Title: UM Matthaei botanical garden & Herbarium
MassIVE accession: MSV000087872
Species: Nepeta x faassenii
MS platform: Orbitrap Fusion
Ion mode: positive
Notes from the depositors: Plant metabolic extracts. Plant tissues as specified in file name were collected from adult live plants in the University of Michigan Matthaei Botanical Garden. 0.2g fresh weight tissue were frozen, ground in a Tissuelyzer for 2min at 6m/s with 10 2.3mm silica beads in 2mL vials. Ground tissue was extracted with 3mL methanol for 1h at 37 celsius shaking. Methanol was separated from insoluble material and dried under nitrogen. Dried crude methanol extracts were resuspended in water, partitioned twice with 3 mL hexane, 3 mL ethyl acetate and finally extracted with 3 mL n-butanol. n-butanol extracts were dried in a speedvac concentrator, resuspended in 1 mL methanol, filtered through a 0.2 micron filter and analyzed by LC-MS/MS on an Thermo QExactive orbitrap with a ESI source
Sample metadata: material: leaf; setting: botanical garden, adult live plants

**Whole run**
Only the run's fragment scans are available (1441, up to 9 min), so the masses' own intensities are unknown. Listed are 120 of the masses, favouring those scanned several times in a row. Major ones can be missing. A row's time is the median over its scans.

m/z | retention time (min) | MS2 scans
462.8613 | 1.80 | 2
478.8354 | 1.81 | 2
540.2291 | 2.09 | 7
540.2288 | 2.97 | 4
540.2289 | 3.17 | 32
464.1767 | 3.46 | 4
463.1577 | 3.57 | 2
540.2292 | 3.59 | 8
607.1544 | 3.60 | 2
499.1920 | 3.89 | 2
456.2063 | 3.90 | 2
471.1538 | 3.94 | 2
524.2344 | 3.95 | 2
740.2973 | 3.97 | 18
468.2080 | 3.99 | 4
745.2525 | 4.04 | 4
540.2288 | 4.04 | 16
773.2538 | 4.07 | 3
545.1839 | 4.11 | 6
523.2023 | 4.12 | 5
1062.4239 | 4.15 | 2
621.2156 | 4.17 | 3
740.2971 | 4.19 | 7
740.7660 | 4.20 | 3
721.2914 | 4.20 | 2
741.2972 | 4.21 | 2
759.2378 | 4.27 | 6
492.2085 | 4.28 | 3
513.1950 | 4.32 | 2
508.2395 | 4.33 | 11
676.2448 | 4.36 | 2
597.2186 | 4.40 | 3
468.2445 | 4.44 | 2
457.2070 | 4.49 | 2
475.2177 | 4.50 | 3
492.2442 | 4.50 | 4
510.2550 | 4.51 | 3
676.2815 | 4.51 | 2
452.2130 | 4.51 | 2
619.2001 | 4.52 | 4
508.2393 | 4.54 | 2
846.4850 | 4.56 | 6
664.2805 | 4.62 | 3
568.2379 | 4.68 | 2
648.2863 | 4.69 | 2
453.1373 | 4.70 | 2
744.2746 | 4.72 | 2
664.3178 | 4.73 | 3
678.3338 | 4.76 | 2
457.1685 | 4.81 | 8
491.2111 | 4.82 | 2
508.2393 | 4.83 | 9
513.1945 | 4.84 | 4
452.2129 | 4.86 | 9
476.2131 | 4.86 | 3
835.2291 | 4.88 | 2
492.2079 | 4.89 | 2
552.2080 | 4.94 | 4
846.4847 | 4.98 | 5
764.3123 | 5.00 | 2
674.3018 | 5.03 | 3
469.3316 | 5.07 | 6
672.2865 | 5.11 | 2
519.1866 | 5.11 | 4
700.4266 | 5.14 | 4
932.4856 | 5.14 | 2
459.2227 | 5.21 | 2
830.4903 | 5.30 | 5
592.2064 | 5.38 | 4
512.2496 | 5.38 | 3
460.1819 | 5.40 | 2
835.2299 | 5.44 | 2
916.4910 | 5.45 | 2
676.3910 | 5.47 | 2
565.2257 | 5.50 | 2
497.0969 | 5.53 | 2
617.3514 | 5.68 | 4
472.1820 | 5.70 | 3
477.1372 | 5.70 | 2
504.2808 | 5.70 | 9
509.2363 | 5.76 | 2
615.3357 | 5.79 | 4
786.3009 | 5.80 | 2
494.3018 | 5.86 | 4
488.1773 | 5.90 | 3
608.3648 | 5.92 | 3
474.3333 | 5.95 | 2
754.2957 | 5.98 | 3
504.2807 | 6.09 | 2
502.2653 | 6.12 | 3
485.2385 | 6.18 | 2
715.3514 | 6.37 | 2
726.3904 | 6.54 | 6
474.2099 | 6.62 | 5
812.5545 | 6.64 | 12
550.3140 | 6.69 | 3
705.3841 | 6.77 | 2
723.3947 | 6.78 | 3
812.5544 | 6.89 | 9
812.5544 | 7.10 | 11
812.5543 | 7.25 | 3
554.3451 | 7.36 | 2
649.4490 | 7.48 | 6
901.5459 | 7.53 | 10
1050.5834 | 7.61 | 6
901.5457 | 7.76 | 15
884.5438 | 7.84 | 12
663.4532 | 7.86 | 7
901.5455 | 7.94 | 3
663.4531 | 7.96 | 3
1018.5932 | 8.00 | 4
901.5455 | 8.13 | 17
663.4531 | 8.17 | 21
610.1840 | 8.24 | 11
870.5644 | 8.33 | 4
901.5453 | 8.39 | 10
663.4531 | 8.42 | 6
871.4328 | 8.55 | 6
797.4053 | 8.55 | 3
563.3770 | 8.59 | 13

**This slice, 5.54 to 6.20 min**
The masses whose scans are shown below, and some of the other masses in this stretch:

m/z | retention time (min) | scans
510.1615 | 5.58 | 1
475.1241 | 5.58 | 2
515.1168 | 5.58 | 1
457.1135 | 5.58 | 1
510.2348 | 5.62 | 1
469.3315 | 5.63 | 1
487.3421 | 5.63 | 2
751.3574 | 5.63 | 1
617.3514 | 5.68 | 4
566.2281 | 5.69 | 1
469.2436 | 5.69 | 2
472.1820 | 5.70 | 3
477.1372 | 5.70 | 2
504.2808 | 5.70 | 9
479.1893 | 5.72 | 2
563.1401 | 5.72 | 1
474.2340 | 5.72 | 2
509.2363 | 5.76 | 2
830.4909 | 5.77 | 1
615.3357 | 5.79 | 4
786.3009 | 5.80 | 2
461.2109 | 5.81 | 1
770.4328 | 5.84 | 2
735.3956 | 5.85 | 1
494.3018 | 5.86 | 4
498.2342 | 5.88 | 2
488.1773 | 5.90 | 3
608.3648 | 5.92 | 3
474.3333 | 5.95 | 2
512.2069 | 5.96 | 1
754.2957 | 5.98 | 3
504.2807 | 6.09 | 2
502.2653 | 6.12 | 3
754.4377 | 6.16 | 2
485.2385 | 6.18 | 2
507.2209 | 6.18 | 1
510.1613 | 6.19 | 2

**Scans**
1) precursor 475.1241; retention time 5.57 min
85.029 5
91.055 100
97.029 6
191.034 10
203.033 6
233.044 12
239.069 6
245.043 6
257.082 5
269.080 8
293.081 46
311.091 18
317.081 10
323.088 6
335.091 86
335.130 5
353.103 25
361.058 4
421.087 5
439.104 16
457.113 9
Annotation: Best ion formula, uncertain: C23H23O11+. Confidence 0.83.
Peak assignments: 85.029 = C4H5O2+ | 91.055 = C7H7+ | 97.029 = C5H5O2+ | 191.034 = C10H7O4+ | 233.044 = C12H9O5+ | 239.069 = C15H11O3+ | 245.043 = C13H9O5+ | 257.082 = C15H13O4+ | 269.080 = C16H13O4+ | 293.081 = C18H13O4+ | 311.091 = C18H15O5+ | 317.081 = C20H13O4+ | 335.091 = C20H15O5+ | 335.130 = C21H19O4+ | 353.103 = C20H17O6+ | 439.104 = C23H19O9+ loss of 2 H2O | 457.113 = C23H21O10+ loss of H2O

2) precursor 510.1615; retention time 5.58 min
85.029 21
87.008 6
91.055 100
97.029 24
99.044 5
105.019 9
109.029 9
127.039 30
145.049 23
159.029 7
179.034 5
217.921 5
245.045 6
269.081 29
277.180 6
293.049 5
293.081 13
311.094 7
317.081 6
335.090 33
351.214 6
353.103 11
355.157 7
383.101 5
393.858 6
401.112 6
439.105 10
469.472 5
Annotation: Ion C23H28NO12+, likely [M+NH4]+ of C23H24O12; structure open. Confidence 0.98. Class: Organooxygen compounds.
Peak assignments: 85.029 = C4H5O2+ | 87.008 = C3H3O3+ | 91.055 = C7H7+ | 97.029 = C5H5O2+ | 99.044 = C5H7O2+ | 105.019 = C3H5O4+ | 109.029 = C6H5O2+ | 127.039 = C6H7O3+ | 145.049 = C6H9O4+ | 159.029 = C6H7O5+ | 179.034 = C9H7O4+ | 245.045 = C13H9O5+ | 269.081 = C16H13O4+ | 277.180 = C17H25O3+ | 293.049 = C10H13O10+ | 317.081 = C20H13O4+ | 335.090 = C20H15O5+ | 353.103 = C20H17O6+ | 439.105 = C23H19O9+

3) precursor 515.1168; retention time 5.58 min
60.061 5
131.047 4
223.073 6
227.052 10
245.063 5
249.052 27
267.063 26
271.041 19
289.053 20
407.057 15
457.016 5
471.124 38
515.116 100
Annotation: Elutes with scan 2, and together they fit one molecule, C23H24O12, as [M+NH4]+ there and [M+Na]+ here. The ion is then C23H24NaO12+.
Candidates for C23H24O12 [M+Na]+, with the chance of each: O=C(O)CC(=O)OCC1OC(Oc2cccc(O)c2C(=O)OCc2ccccc2)C(O)C(O)C1O (in silico), p=16% | something else, p=84%
Peak assignments: 131.047 = C7H8NaO+ | 223.073 = C13H12NaO2+ | 227.052 = C8H12NaO6+ | 245.063 = C8H14NaO7+ | 249.052 = C14H10NaO3+ | 267.063 = C14H12NaO4+ | 271.041 = C9H12NaO8+ | 289.053 = C9H14NaO9+ | 407.057 = C16H16NaO11+ | 471.124 = C22H24NaO10+ loss of CO2 | 515.116 = C23H24NaO12+ (precursor)

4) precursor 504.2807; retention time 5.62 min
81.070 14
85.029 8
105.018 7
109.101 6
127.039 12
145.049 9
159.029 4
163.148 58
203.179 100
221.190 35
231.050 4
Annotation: Ion C24H42NO10+, likely [M+NH4]+ of C24H38O10; structure open. Confidence 0.99. Class: Prenol lipids.
Peak assignments: 81.070 = C6H9+ | 85.029 = C4H5O2+ | 105.018 = C3H5O4+ | 109.101 = C8H13+ | 127.039 = C6H7O3+ | 145.049 = C6H9O4+ | 159.029 = C6H7O5+ | 163.148 = C12H19+ | 203.179 = C15H23+ | 221.190 = C15H25O+ | 231.050 = C9H11O7+

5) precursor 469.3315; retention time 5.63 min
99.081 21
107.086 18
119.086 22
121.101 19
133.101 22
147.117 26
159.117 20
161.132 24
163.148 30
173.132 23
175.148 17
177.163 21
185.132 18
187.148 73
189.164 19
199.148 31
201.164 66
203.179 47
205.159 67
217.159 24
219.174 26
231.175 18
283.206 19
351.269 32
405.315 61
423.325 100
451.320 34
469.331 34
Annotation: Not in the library, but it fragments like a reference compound (C=C(C)C1CCC2(C(=O)O)CCC3(C)C(CCC4C5(C)CCC(=O)C(C)(C)C5C(O)CC43C)C12) offset by -2.0157 = -H2. So [M+H]+ of C30H44O4. Treat the relationship as a lead only.
Peak assignments: 107.086 = C8H11+ | 119.086 = C9H11+ | 121.101 = C9H13+ | 133.101 = C10H13+ | 147.117 = C11H15+ | 159.117 = C12H15+ | 161.132 = C12H17+ | 163.148 = C12H19+ | 173.132 = C13H17+ | 175.148 = C13H19+ | 177.163 = C13H21+ | 185.132 = C14H17+ | 187.148 = C14H19+ | 189.164 = C14H21+ | 199.148 = C15H19+ | 201.164 = C15H21+ | 203.179 = C15H23+ | 205.159 = C14H21O+ | 217.159 = C15H21O+ | 219.174 = C15H23O+ | 231.175 = C16H23O+ | 405.315 = C29H41O+ loss of CH2O2 + H2O | 451.320 = C30H43O3+ loss of H2O | 469.331 = C30H45O4+ (precursor)

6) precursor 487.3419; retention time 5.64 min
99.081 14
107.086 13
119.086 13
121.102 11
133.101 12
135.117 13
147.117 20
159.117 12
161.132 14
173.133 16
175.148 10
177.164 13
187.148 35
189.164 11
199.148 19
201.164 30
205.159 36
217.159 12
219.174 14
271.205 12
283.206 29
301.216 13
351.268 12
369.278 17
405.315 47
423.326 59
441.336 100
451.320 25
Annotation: Composition C30H47O5+; not identified further. Confidence 1.00.
Peak assignments: 99.081 = C6H11O+ | 107.086 = C8H11+ | 119.086 = C9H11+ | 121.102 = C9H13+ | 133.101 = C10H13+ | 135.117 = C10H15+ | 147.117 = C11H15+ | 159.117 = C12H15+ | 161.132 = C12H17+ | 173.133 = C13H17+ | 175.148 = C13H19+ | 177.164 = C13H21+ | 187.148 = C14H19+ | 189.164 = C14H21+ | 199.148 = C15H19+ | 201.164 = C15H21+ | 205.159 = C14H21O+ | 217.159 = C15H21O+ | 219.174 = C15H23O+ | 271.205 = C19H27O+ | 283.206 = C20H27O+ | 301.216 = C20H29O2+ | 351.268 = C25H35O+ | 369.278 = C25H37O2+ | 405.315 = C29H41O+ | 423.326 = C29H43O2+ loss of CH2O2 + H2O | 441.336 = C29H45O3+ loss of CH2O2 | 451.320 = C30H43O3+ loss of 2 H2O

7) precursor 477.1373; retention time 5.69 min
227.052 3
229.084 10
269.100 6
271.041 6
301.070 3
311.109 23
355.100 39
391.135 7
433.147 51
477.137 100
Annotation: Ion C21H26NaO11+, likely [M+Na]+ of C21H26O11; structure open. Confidence 0.98.
Candidates for C21H26O11 [M+Na]+, with the chance of each: CC(=CCOC(=O)c1ccccc1)COC1OC(COC(=O)CC(=O)O)C(O)C(O)C1O (in silico), p=15% | something else, p=85%
Peak assignments: 227.052 = C8H12NaO6+ | 229.084 = C12H14NaO3+ | 269.100 = C11H18NaO6+ | 311.109 = C13H20NaO7+ | 355.100 = C14H20NaO9+ | 391.135 = C18H24NaO8+ loss of C3H2O3 | 433.147 = C20H26NaO9+ loss of CO2 | 477.137 = C21H26NaO11+ (precursor)

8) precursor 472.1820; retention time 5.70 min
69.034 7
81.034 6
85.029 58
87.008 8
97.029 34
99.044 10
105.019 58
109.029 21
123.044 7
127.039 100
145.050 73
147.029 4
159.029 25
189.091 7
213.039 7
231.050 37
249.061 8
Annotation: Appears at about the same time as scan 7, and the two masses fit one molecule, C21H26O11, as [M+Na]+ there and [M+NH4]+ here. So this ion is probably C21H30NO11+.
Peak assignments: 69.034 = C4H5O+ | 81.034 = C5H5O+ | 85.029 = C4H5O2+ | 87.008 = C3H3O3+ | 97.029 = C5H5O2+ | 99.044 = C5H7O2+ | 105.019 = C3H5O4+ | 109.029 = C6H5O2+ | 123.044 = C7H7O2+ | 127.039 = C6H7O3+ | 145.050 = C6H9O4+ | 147.029 = C5H7O5+ | 159.029 = C6H7O5+ | 189.091 = C12H13O2+ | 213.039 = C9H9O6+ | 231.050 = C9H11O7+ | 249.061 = C9H13O8+

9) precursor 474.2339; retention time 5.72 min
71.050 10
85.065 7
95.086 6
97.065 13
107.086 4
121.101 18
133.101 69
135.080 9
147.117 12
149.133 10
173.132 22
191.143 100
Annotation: Ion C22H36NO10+, likely [M+NH4]+ of C22H32O10; structure open. Confidence 0.99.
Peak assignments: 71.050 = C4H7O+ | 85.065 = C5H9O+ | 95.086 = C7H11+ | 97.065 = C6H9O+ | 107.086 = C8H11+ | 121.101 = C9H13+ | 133.101 = C10H13+ | 135.080 = C9H11O+ | 147.117 = C11H15+ | 149.133 = C11H17+ | 173.132 = C13H17+ | 191.143 = C13H19O+

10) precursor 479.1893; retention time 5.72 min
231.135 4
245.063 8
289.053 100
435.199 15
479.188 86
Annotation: Appears at about the same time as scan 9, and the two masses fit one molecule, C22H32O10, as [M+NH4]+ there and [M+Na]+ here. So this ion is probably C22H32NaO10+.
Candidates for C22H32O10 [M+Na]+, with the chance of each: CC1=CC(=O)CC(C)(C)C1C=CC(C)OC1OC(COC(=O)CC(=O)O)C(O)C(O)C1O (in silico), p=16% | CC(=O)C=CC1C(C)=CC(OC2OC(COC(=O)CC(=O)O)C(O)C(O)C2O)CC1(C)C (in silico), p=3% | something else, p=81%
Peak assignments: 231.135 = C13H20NaO2+ | 245.063 = C8H14NaO7+ | 289.053 = C9H14NaO9+ | 435.199 = C21H32NaO8+ loss of CO2 | 479.188 = C22H32NaO10+ (precursor)

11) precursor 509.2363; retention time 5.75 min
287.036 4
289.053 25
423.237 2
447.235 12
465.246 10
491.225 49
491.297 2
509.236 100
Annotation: Elutes with scan 4, and the two masses fit one molecule, C24H38O10, as [M+NH4]+ there and [M+Na]+ here. So this ion is probably C24H38NaO10+.
Peak assignments: 287.036 = C9H12NaO9+ | 289.053 = C9H14NaO9+ | 423.237 = C21H36NaO7+ loss of C3H2O3 | 447.235 = C23H36NaO7+ loss of CH2O3 | 465.246 = C23H38NaO8+ loss of CO2 | 491.225 = C24H36NaO9+ loss of H2O | 509.236 = C24H38NaO10+ (precursor)

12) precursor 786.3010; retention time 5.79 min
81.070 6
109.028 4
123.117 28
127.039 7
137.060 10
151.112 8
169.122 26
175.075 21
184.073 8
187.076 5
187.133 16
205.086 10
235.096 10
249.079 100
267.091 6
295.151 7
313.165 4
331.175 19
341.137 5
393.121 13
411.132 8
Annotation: Small ions: 123.117 C9H15+, 81.070 C6H9+.

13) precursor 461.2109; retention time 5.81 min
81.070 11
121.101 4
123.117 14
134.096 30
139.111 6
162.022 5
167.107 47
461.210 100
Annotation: Formula candidates: C24H33N2O5S+ 0.59. The first would be C24H32N2O5S as [M+H]+. Assuming C24H33N2O5S+: fragments: 167.107 C10H15O2+, 162.022 C5H8NO3S+, 139.111 C9H15O+, 134.096 C9H12N+, 123.117 C9H15+, 121.101 C9H13+, 81.070 C6H9+.

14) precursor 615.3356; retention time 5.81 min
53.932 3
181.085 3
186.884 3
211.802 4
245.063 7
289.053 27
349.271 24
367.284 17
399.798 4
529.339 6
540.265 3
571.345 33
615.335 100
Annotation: Ion C29H52NaO12+, likely [M+Na]+ of C29H52O12; structure open. Confidence 0.90.
Peak assignments: 181.085 = C8H14NaO3+ | 245.063 = C8H14NaO7+ | 289.053 = C9H14NaO9+ | 349.271 = C20H38NaO3+ | 529.339 = C28H49O9+ loss of CH3NaO3 | 571.345 = C28H52NaO10+ loss of CO2 | 615.335 = C29H52NaO12+ (precursor)

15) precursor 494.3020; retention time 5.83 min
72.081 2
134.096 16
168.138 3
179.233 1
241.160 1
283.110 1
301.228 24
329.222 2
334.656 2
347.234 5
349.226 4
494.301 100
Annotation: Best ion formula, uncertain: C29H40N3O4+. Confidence 0.61.
Peak assignments: 72.081 = C4H10N+ | 134.096 = C9H12N+ | 168.138 = C10H18NO+ | 241.160 = C17H21O+ | 301.228 = C19H29N2O+ | 329.222 = C20H29N2O2+ | 347.234 = C20H31N2O3+ | 349.226 = C23H29N2O+ | 494.301 = C29H40N3O4+ (precursor)

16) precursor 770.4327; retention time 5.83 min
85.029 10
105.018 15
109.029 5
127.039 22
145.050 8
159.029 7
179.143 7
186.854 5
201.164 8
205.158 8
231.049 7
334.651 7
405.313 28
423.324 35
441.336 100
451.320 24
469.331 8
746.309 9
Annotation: Ion C39H64NO14+, likely [M+NH4]+ of C39H60O14; structure open. Confidence 0.77.
Peak assignments: 85.029 = C4H5O2+ | 105.018 = C3H5O4+ | 109.029 = C6H5O2+ | 127.039 = C6H7O3+ | 145.050 = C6H9O4+ | 159.029 = C6H7O5+ | 179.143 = C12H19O+ | 201.164 = C15H21+ | 205.158 = C14H21O+ | 231.049 = C9H11O7+ | 423.324 = C29H43O2+ | 441.336 = C29H45O3+ | 451.320 = C30H43O3+ | 469.331 = C30H45O4+

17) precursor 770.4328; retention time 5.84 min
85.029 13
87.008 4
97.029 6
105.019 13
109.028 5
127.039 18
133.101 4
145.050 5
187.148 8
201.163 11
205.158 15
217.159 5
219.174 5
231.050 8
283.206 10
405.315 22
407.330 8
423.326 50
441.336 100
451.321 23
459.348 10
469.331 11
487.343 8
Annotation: Ion C39H64NO14+, likely [M+NH4]+ of C39H60O14; structure open. Confidence 0.92.
Peak assignments: 85.029 = C4H5O2+ | 87.008 = C3H3O3+ | 97.029 = C5H5O2+ | 105.019 = C3H5O4+ | 109.028 = C6H5O2+ | 127.039 = C6H7O3+ | 133.101 = C10H13+ | 145.050 = C6H9O4+ | 187.148 = C14H19+ | 201.163 = C15H21+ | 205.158 = C14H21O+ | 217.159 = C15H21O+ | 219.174 = C15H23O+ | 231.050 = C9H11O7+ | 283.206 = C20H27O+ | 405.315 = C29H41O+ | 407.330 = C29H43O+ | 423.326 = C29H43O2+ | 441.336 = C29H45O3+ | 451.321 = C30H43O3+ | 459.348 = C29H47O4+ | 469.331 = C30H45O4+ | 487.343 = C30H47O5+

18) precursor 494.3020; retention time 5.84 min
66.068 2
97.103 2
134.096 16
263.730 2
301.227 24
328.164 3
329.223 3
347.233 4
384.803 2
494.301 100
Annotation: Best ion formula, uncertain: C29H40N3O4+. Confidence 0.61.
Peak assignments: 134.096 = C9H12N+ | 301.227 = C19H29N2O+ | 328.164 = C18H22N3O3+ | 329.223 = C20H29N2O2+ | 347.233 = C20H31N2O3+ | 494.301 = C29H40N3O4+ (precursor)

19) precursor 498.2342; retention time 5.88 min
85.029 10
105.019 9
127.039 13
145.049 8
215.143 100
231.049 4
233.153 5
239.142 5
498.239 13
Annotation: Ion C24H36NO10+, likely [M+NH4]+ of C24H32O10; structure open. Confidence 0.96.
Peak assignments: 85.029 = C4H5O2+ | 105.019 = C3H5O4+ | 127.039 = C6H7O3+ | 145.049 = C6H9O4+ | 215.143 = C15H19O+ | 231.049 = C9H11O7+ | 233.153 = C15H21O2+ | 239.142 = C17H19O+ | 498.239 = C24H36NO10+ (precursor)

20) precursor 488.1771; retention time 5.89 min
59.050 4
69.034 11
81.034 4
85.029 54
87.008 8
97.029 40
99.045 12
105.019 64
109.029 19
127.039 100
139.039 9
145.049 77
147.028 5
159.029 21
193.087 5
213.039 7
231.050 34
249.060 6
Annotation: Ion C21H30NO12+, likely [M+NH4]+ of C21H26O12; structure open. Confidence 0.97.
Peak assignments: 59.050 = C3H7O+ | 69.034 = C4H5O+ | 81.034 = C5H5O+ | 85.029 = C4H5O2+ | 87.008 = C3H3O3+ | 97.029 = C5H5O2+ | 99.045 = C5H7O2+ | 105.019 = C3H5O4+ | 109.029 = C6H5O2+ | 127.039 = C6H7O3+ | 139.039 = C7H7O3+ | 145.049 = C6H9O4+ | 147.028 = C5H7O5+ | 159.029 = C6H7O5+ | 193.087 = C11H13O3+ | 213.039 = C9H9O6+ | 231.050 = C9H11O7+ | 249.060 = C9H13O8+

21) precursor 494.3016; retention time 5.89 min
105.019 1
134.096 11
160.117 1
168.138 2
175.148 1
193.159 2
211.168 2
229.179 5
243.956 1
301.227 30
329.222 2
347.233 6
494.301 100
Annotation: Best ion formula, uncertain: C29H40N3O4+. Confidence 0.61.
Peak assignments: 105.019 = C3H5O4+ | 134.096 = C9H12N+ | 168.138 = C10H18NO+ | 175.148 = C13H19+ | 193.159 = C13H21O+ | 229.179 = C13H25O3+ | 301.227 = C19H29N2O+ | 329.222 = C20H29N2O2+ | 347.233 = C20H31N2O3+ | 494.301 = C29H40N3O4+ (precursor)

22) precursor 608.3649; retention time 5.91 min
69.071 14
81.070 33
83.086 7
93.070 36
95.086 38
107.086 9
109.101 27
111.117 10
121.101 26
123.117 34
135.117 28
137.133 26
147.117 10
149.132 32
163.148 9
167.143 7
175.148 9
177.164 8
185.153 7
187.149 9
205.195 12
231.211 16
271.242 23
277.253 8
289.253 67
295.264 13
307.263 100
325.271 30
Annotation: Best ion formula, uncertain: C29H54NO12+. Confidence 0.56.
Peak assignments: 69.071 = C5H9+ | 81.070 = C6H9+ | 83.086 = C6H11+ | 93.070 = C7H9+ | 95.086 = C7H11+ | 107.086 = C8H11+ | 109.101 = C8H13+ | 111.117 = C8H15+ | 121.101 = C9H13+ | 123.117 = C9H15+ | 135.117 = C10H15+ | 137.133 = C10H17+ | 147.117 = C11H15+ | 149.132 = C11H17+ | 163.148 = C12H19+ | 167.143 = C11H19O+ | 175.148 = C13H19+ | 177.164 = C13H21+ | 185.153 = C11H21O2+ | 187.149 = C14H19+ | 205.195 = C15H25+ | 231.211 = C17H27+ | 271.242 = C20H31+ | 277.253 = C19H33O+ | 289.253 = C20H33O+ | 295.264 = C19H35O2+ | 307.263 = C20H35O2+

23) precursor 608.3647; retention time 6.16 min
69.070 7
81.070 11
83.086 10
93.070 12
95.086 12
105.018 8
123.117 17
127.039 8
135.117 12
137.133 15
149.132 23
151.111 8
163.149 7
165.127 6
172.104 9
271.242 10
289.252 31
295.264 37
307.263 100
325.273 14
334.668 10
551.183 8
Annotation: Best ion formula, uncertain: C29H54NO12+. Confidence 0.56.
Peak assignments: 69.070 = C5H9+ | 81.070 = C6H9+ | 83.086 = C6H11+ | 93.070 = C7H9+ | 95.086 = C7H11+ | 105.018 = C3H5O4+ | 123.117 = C9H15+ | 127.039 = C6H7O3+ | 135.117 = C10H15+ | 137.133 = C10H17+ | 149.132 = C11H17+ | 163.149 = C12H19+ | 165.127 = C11H17O+ | 271.242 = C20H31+ | 289.252 = C20H33O+ | 295.264 = C19H35O2+ | 307.263 = C20H35O2+ | 325.273 = C20H37O3+

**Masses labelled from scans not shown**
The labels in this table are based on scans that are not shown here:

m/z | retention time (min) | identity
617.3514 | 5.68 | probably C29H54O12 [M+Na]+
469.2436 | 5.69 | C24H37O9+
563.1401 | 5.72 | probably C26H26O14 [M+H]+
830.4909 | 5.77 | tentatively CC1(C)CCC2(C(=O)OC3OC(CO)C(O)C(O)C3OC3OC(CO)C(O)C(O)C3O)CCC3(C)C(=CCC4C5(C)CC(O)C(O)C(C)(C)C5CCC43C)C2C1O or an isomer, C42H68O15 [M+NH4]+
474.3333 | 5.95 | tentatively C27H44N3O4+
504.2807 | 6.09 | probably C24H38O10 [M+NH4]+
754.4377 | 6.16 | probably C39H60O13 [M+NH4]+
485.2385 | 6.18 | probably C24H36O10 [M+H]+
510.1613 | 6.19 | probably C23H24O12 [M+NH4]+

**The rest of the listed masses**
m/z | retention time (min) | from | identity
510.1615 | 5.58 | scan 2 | probably C23H24O12 [M+NH4]+
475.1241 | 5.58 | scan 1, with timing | probably [M+H-H2O]+ of the molecule that gives 510.1615 (C23H24O12)
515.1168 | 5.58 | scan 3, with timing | probably [M+Na]+ of the molecule that gives 510.1615 (C23H24O12)
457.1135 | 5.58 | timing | probably [M+H-2H2O]+ of the molecule that gives 510.1615 (C23H24O12)
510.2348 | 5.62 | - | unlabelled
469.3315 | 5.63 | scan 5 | probably C30H44O4 [M+H]+
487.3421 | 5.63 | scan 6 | C30H47O5+
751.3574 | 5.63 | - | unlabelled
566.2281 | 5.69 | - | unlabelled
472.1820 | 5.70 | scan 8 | probably C21H26O11 [M+NH4]+
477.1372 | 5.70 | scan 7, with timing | probably [M+Na]+ of the molecule that gives 472.1820 (C21H26O11)
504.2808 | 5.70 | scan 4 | probably C24H38O10 [M+NH4]+
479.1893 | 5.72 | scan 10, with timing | probably [M+Na]+ of the molecule that gives 474.2340 (C22H32O10)
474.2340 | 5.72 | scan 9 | probably C22H32O10 [M+NH4]+
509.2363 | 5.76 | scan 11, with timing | probably [M+Na]+ of the molecule that gives 504.2808 (C24H38O10)
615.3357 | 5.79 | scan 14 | probably C29H52O12 [M+Na]+
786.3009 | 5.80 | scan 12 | unlabelled
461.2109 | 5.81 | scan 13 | unlabelled
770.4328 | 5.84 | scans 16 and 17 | probably C39H60O14 [M+NH4]+
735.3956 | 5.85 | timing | probably [M+H-H2O]+ of the molecule that gives 770.4328 (C39H60O14)
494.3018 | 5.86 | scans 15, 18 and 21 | tentatively C29H40N3O4+
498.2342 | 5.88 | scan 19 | probably C24H32O10 [M+NH4]+
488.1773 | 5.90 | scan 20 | probably C21H26O12 [M+NH4]+
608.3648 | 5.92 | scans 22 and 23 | tentatively C29H54NO12+
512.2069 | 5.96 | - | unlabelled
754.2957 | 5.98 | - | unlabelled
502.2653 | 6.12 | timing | probably [M+NH4]+ of the molecule that gives 485.2385 (C24H36O10)
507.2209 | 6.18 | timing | probably [M+Na]+ of the molecule that gives 485.2385 (C24H36O10)

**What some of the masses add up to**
- At 5.58 min, 4 masses probably come from one molecule, C23H24O12: 510.1615 [M+NH4]+, 515.1168 [M+Na]+, 475.1241 [M+H-H2O]+ and 457.1135 [M+H-2H2O]+.
- At 5.70 min, 2 masses probably come from one molecule, C21H26O11: 472.1820 [M+NH4]+ and 477.1372 [M+Na]+.
- At 5.70 min, 2 masses probably come from one molecule, C24H38O10: 504.2808 [M+NH4]+ and 509.2363 [M+Na]+.
- At 5.72 min, 2 masses probably come from one molecule, C22H32O10: 474.2340 [M+NH4]+ and 479.1893 [M+Na]+.
- At 5.84 min, 2 masses probably come from one molecule, C39H60O14: 770.4328 [M+NH4]+ and 735.3956 [M+H-H2O]+.
- At 6.18 min, 3 masses probably come from one molecule, C24H36O10: 485.2385 [M+H]+, 507.2209 [M+Na]+ and 502.2653 [M+NH4]+.